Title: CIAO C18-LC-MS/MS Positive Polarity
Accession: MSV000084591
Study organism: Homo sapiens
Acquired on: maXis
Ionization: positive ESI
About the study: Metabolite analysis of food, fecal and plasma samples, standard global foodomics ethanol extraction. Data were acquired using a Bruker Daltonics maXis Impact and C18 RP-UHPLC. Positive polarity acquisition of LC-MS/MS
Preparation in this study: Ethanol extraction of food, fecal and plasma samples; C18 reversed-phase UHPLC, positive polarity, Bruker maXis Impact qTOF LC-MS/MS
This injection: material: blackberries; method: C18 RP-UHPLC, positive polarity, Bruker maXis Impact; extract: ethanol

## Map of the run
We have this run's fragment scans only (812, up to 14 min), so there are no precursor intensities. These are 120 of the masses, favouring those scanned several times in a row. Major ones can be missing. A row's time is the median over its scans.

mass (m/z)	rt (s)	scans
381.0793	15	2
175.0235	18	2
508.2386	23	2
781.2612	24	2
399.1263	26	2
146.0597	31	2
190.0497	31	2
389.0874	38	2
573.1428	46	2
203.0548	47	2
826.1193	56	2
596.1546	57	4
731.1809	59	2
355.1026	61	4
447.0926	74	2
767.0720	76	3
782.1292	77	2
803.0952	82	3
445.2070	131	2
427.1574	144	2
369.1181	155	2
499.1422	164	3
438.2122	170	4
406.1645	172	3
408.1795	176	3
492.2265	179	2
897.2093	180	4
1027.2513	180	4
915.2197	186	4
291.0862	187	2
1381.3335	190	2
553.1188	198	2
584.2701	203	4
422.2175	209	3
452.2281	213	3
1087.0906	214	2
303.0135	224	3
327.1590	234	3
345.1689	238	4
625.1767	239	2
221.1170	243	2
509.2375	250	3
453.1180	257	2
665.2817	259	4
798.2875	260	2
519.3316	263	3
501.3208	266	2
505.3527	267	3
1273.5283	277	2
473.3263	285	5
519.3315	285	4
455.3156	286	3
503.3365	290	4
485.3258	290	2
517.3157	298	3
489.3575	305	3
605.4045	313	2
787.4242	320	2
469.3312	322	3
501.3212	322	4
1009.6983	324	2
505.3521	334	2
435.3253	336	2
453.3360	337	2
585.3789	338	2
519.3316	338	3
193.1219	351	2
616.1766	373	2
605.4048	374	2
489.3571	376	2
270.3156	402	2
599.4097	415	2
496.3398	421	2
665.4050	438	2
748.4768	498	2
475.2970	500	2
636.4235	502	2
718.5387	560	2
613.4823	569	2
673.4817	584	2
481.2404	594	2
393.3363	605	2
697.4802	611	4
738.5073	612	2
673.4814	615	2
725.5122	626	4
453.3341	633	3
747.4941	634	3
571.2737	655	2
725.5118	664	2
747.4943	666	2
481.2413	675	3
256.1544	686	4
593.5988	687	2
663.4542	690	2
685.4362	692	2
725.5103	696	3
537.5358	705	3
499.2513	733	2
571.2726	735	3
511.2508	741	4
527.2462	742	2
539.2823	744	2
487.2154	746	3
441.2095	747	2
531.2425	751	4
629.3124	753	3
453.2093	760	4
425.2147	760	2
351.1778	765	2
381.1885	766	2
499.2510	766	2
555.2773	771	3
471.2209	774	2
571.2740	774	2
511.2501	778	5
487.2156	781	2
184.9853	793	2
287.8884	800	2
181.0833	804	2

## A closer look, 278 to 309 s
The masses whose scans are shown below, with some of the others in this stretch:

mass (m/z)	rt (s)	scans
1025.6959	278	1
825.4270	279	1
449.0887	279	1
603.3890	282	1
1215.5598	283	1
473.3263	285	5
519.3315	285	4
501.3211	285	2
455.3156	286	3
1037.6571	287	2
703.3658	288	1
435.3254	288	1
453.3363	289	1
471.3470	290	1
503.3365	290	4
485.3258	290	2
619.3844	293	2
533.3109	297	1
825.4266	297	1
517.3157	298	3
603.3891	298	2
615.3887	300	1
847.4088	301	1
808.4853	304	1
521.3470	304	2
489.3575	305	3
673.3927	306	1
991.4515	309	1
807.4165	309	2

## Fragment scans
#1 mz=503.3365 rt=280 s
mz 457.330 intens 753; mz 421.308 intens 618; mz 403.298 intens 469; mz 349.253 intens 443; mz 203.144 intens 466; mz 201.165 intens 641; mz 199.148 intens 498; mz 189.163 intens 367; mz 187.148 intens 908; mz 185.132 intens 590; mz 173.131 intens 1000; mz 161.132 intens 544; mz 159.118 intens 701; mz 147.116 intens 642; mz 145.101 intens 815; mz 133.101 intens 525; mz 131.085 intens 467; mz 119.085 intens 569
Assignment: Neutral losses: CH2O2 to 457.330. C30H47O6+; most likely C30H46O6 as [M+H]+. No structure assigned.

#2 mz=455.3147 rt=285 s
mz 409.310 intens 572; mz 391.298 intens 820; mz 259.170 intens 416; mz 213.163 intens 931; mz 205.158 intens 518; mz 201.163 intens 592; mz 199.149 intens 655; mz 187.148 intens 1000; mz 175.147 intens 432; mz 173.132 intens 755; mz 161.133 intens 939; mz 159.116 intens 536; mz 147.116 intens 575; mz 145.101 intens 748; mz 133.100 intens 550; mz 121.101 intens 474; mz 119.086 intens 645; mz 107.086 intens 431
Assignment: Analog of Platanic acid (CC(=O)C1CCC2(C(=O)O)CCC3(C)C(CCC4C5(C)CCC(O)C(C)(C)C5CCC43C)C12); mass difference -4.0313, -H4. Ion C29H43O4+, neutral C29H42O4. Reads as four fewer hydrogens (two more double bonds or rings). The link is tentative.

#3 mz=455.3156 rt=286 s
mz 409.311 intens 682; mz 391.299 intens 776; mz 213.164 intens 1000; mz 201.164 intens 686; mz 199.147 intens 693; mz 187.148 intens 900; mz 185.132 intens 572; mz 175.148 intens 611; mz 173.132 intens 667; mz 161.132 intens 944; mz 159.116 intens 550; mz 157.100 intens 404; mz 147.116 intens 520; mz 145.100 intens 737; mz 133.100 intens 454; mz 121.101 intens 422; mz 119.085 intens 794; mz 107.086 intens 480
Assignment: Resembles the [M+H]+ spectrum of a known compound (C=C(C)C1CCC2(C(=O)O)CCC3(C)C(CCC4C5(C)CCC(=O)C(C)(C)C5C(O)CC43C)C12, m/z 471.3469); the precursor differs by -CH4. Likely C29H42O4, observed as [M+H]+. The scaffold is a hypothesis.

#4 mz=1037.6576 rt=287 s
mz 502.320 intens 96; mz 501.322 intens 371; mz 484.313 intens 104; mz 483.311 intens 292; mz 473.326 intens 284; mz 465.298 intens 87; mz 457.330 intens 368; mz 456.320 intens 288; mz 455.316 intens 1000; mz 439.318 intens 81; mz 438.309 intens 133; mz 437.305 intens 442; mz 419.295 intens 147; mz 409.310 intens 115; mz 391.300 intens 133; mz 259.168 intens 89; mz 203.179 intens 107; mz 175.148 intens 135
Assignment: Composition C60H93O14+; not identified further.

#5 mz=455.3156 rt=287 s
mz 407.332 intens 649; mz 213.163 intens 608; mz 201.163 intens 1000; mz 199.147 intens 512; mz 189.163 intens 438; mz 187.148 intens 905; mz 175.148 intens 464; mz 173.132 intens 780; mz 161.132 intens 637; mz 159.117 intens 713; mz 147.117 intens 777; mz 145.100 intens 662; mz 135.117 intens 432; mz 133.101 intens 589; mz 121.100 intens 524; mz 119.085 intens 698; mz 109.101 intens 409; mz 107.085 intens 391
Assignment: Composition C29H43O4+; not identified further.

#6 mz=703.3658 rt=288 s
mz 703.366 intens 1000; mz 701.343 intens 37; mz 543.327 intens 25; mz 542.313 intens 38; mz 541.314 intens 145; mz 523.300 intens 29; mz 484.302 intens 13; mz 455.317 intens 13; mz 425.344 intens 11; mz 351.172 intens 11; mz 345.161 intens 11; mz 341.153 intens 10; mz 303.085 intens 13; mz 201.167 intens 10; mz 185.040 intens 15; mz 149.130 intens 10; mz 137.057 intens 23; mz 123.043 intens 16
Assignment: Neutral losses: C6H12O6 to 523.300. C36H56NaO12+; most likely C36H56O12 as [M+Na]+. No structure assigned.

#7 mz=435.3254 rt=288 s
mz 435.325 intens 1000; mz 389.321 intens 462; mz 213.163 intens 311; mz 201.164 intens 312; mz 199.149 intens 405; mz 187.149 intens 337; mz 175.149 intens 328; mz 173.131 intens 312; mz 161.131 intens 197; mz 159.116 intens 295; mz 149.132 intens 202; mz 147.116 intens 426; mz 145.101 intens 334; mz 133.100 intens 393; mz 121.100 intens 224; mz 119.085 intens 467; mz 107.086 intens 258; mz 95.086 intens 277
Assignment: Composition C30H43O2+; not identified further. Class: Prenol lipids.

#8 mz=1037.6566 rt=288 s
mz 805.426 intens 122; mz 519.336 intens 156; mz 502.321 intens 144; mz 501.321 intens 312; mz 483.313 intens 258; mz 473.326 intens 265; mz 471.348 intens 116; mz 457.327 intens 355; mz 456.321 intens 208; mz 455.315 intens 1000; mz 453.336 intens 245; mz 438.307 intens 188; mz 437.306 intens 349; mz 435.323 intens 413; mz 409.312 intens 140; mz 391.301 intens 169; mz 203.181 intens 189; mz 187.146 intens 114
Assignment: Composition C60H93O14+; not identified further. A better scan would help confirm this.

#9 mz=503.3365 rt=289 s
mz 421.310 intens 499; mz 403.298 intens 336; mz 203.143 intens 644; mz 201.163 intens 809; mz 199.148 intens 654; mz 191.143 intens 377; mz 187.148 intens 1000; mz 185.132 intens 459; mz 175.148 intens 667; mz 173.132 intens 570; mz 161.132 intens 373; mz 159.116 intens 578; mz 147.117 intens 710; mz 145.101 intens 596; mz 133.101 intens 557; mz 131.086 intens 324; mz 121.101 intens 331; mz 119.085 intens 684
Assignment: C30H47O6+; most likely C30H46O6 as [M+H]+. No structure assigned. Class: Prenol lipids.

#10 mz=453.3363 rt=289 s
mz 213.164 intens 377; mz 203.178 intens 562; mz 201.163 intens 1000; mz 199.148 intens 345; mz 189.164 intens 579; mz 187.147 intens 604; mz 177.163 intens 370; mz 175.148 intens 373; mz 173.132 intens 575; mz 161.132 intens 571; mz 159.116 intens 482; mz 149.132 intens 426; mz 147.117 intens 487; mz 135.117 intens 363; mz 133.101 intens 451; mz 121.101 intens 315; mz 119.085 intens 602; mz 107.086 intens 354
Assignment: Composition C30H45O3+; not identified further. Class: Prenol lipids.

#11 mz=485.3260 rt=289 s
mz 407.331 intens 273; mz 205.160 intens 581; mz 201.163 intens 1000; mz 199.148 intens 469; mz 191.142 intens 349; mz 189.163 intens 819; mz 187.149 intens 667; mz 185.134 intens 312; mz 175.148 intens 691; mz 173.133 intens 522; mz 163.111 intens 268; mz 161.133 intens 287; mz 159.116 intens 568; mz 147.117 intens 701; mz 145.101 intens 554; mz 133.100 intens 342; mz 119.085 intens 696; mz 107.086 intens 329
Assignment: Comes out with scan 1, and the two masses fit one molecule, C30H46O6, as [M+H]+ there and [M+H-H2O]+ here. So this ion is probably C30H45O5+.

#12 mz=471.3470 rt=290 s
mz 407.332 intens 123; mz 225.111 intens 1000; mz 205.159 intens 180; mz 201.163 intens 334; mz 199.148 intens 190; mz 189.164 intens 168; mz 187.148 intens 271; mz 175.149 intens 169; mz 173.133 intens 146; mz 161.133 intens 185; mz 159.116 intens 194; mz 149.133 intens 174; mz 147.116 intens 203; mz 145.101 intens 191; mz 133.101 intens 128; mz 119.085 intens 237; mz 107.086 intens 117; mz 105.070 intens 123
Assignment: C30H47O4+; most likely C30H46O4 as [M+H]+. No structure assigned.

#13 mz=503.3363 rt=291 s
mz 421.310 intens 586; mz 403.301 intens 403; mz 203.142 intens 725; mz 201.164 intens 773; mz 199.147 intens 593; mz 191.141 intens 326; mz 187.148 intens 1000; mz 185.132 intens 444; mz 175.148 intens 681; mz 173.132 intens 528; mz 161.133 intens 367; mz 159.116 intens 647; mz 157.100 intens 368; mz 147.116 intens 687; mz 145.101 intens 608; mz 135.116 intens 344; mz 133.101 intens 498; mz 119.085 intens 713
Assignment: C30H47O6+; most likely C30H46O6 as [M+H]+. No structure assigned.

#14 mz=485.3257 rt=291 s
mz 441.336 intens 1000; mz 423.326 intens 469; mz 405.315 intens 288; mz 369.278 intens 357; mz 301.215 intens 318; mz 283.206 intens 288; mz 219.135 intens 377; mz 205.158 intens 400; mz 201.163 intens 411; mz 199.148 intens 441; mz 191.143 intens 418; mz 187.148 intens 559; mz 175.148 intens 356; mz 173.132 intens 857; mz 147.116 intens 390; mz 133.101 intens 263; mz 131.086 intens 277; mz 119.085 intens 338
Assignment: Elutes with scan 1, and the two masses fit one molecule, C30H46O6, as [M+H]+ there and [M+H-H2O]+ here. So this ion is probably C30H45O5+.

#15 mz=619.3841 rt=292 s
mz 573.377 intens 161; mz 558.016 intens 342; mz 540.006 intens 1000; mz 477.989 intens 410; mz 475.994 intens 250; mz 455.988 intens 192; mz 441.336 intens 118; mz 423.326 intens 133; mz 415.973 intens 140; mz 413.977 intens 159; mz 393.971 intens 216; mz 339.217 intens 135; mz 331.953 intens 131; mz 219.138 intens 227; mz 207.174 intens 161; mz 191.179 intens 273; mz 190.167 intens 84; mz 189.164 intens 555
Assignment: Neutral losses: CH2O2 to 573.377. No formula scored well. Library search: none.

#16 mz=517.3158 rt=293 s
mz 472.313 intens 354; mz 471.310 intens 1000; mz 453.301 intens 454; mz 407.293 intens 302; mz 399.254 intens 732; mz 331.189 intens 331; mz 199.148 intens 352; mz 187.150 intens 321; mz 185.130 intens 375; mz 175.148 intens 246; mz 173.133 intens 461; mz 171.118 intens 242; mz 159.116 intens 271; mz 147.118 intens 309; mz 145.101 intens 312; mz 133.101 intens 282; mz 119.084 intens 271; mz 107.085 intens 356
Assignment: C30H45O7+; most likely C30H44O7 as [M+H]+. No structure assigned.

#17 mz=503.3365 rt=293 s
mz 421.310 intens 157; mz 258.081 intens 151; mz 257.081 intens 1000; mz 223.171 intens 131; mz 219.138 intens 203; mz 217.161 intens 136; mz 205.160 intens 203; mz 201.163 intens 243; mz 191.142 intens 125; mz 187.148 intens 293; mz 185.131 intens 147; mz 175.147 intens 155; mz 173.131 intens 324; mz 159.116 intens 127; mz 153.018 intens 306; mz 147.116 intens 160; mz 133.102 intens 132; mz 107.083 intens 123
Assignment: C30H47O6+; most likely C30H46O6 as [M+H]+. No structure assigned.

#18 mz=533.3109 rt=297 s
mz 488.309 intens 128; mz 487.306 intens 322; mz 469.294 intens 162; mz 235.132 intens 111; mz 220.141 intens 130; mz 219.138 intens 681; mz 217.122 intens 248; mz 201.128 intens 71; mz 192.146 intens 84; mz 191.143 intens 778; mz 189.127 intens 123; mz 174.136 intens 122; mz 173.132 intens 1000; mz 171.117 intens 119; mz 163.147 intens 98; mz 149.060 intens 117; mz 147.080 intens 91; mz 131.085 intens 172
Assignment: Composition C30H45O8+; not identified further.

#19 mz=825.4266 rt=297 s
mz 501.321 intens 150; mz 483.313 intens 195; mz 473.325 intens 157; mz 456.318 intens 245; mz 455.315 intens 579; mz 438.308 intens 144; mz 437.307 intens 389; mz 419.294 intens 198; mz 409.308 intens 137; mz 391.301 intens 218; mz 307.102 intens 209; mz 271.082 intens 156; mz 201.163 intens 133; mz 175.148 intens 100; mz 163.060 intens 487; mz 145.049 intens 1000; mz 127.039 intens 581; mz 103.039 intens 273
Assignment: C42H65O16+; most likely C42H64O16 as [M+H]+. No structure assigned.

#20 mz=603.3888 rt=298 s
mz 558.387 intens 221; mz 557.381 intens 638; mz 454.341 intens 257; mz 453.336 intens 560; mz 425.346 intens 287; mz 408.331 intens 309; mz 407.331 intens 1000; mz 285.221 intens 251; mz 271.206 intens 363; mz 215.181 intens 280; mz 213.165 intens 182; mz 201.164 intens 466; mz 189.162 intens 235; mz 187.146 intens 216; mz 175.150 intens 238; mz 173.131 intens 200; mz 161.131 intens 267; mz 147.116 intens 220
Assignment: Neutral losses: CH2O2 to 557.381. C35H55O8+; most likely C35H54O8 as [M+H]+. No structure assigned.

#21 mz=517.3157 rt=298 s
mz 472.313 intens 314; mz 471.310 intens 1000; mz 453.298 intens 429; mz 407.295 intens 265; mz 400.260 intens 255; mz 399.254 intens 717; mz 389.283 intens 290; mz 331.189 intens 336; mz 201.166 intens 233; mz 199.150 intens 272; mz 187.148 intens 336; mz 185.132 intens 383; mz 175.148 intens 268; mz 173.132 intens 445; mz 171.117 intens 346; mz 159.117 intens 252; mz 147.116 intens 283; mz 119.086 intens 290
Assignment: C30H45O7+; most likely C30H44O7 as [M+H]+. No structure assigned.

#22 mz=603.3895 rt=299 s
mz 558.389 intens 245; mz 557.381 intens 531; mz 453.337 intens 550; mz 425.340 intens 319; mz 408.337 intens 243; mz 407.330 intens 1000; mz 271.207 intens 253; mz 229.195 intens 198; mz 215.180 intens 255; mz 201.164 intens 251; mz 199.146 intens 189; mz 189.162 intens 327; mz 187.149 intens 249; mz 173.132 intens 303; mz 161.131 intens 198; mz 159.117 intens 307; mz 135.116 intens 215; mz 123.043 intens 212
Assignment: C35H55O8+; most likely C35H54O8 as [M+H]+. No structure assigned.

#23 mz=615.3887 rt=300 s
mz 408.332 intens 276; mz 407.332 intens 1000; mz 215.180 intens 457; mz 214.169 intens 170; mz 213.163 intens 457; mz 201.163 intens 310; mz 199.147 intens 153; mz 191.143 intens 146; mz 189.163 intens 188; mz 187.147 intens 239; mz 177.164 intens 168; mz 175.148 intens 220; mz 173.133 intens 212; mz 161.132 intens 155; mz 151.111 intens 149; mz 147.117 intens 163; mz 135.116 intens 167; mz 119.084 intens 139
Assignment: Composition C36H55O8+; not identified further. Class: Prenol lipids.

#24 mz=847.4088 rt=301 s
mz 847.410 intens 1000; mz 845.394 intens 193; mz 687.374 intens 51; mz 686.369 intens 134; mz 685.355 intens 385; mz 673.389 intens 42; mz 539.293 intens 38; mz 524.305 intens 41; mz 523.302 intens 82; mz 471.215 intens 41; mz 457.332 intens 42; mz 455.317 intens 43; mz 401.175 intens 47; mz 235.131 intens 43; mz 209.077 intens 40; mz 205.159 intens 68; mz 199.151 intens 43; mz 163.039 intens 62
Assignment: Comes out with scan 19, and together they fit one molecule, C42H64O16, as [M+H]+ there and [M+Na]+ here. The ion is then C42H64NaO16+.

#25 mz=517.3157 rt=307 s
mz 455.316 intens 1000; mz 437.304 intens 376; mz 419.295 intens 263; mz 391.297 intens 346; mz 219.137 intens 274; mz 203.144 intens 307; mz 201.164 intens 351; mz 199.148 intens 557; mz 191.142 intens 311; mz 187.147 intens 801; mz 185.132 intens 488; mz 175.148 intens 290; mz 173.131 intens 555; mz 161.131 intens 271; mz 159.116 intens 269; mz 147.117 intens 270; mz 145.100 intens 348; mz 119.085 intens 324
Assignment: Composition C30H45O7+; not identified further.

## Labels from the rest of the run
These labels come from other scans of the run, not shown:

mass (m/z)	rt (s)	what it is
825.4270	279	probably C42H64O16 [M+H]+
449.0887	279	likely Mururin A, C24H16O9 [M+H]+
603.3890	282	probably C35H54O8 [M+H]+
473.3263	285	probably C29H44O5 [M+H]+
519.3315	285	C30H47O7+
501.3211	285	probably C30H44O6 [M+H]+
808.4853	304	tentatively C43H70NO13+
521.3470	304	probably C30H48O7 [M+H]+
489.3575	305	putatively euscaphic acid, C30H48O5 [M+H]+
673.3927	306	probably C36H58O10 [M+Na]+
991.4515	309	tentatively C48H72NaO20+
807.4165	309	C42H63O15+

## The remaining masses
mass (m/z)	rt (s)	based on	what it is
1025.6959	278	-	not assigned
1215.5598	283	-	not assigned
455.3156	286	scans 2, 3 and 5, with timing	probably [M+H-H2O]+ of the molecule that gives 473.3263 (C29H44O5)
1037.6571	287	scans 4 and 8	C60H93O14+
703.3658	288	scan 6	probably C36H56O12 [M+Na]+
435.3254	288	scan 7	C30H43O2+
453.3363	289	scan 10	C30H45O3+
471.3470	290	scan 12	probably C30H46O4 [M+H]+
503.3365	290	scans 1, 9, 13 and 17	probably C30H46O6 [M+H]+
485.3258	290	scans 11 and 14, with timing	probably [M+H-H2O]+ of the molecule that gives 503.3365 (C30H46O6)
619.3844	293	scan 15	not assigned
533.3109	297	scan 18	C30H45O8+
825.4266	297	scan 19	probably C42H64O16 [M+H]+
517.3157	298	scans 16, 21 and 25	probably C30H44O7 [M+H]+
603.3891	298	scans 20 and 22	probably C35H54O8 [M+H]+
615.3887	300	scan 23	C36H55O8+
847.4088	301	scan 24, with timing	probably [M+Na]+ of the molecule that gives 825.4266 (C42H64O16)

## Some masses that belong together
- At 285 s, 2 masses probably come from one molecule, C29H44O5: 473.3263 [M+H]+ and 455.3156 [M+H-H2O]+.
- At 290 s, 2 masses probably come from one molecule, C30H46O6: 503.3365 [M+H]+ and 485.3258 [M+H-H2O]+.
- At 297 s, 2 masses probably come from one molecule, C42H64O16: 825.4266 [M+H]+ and 847.4088 [M+Na]+.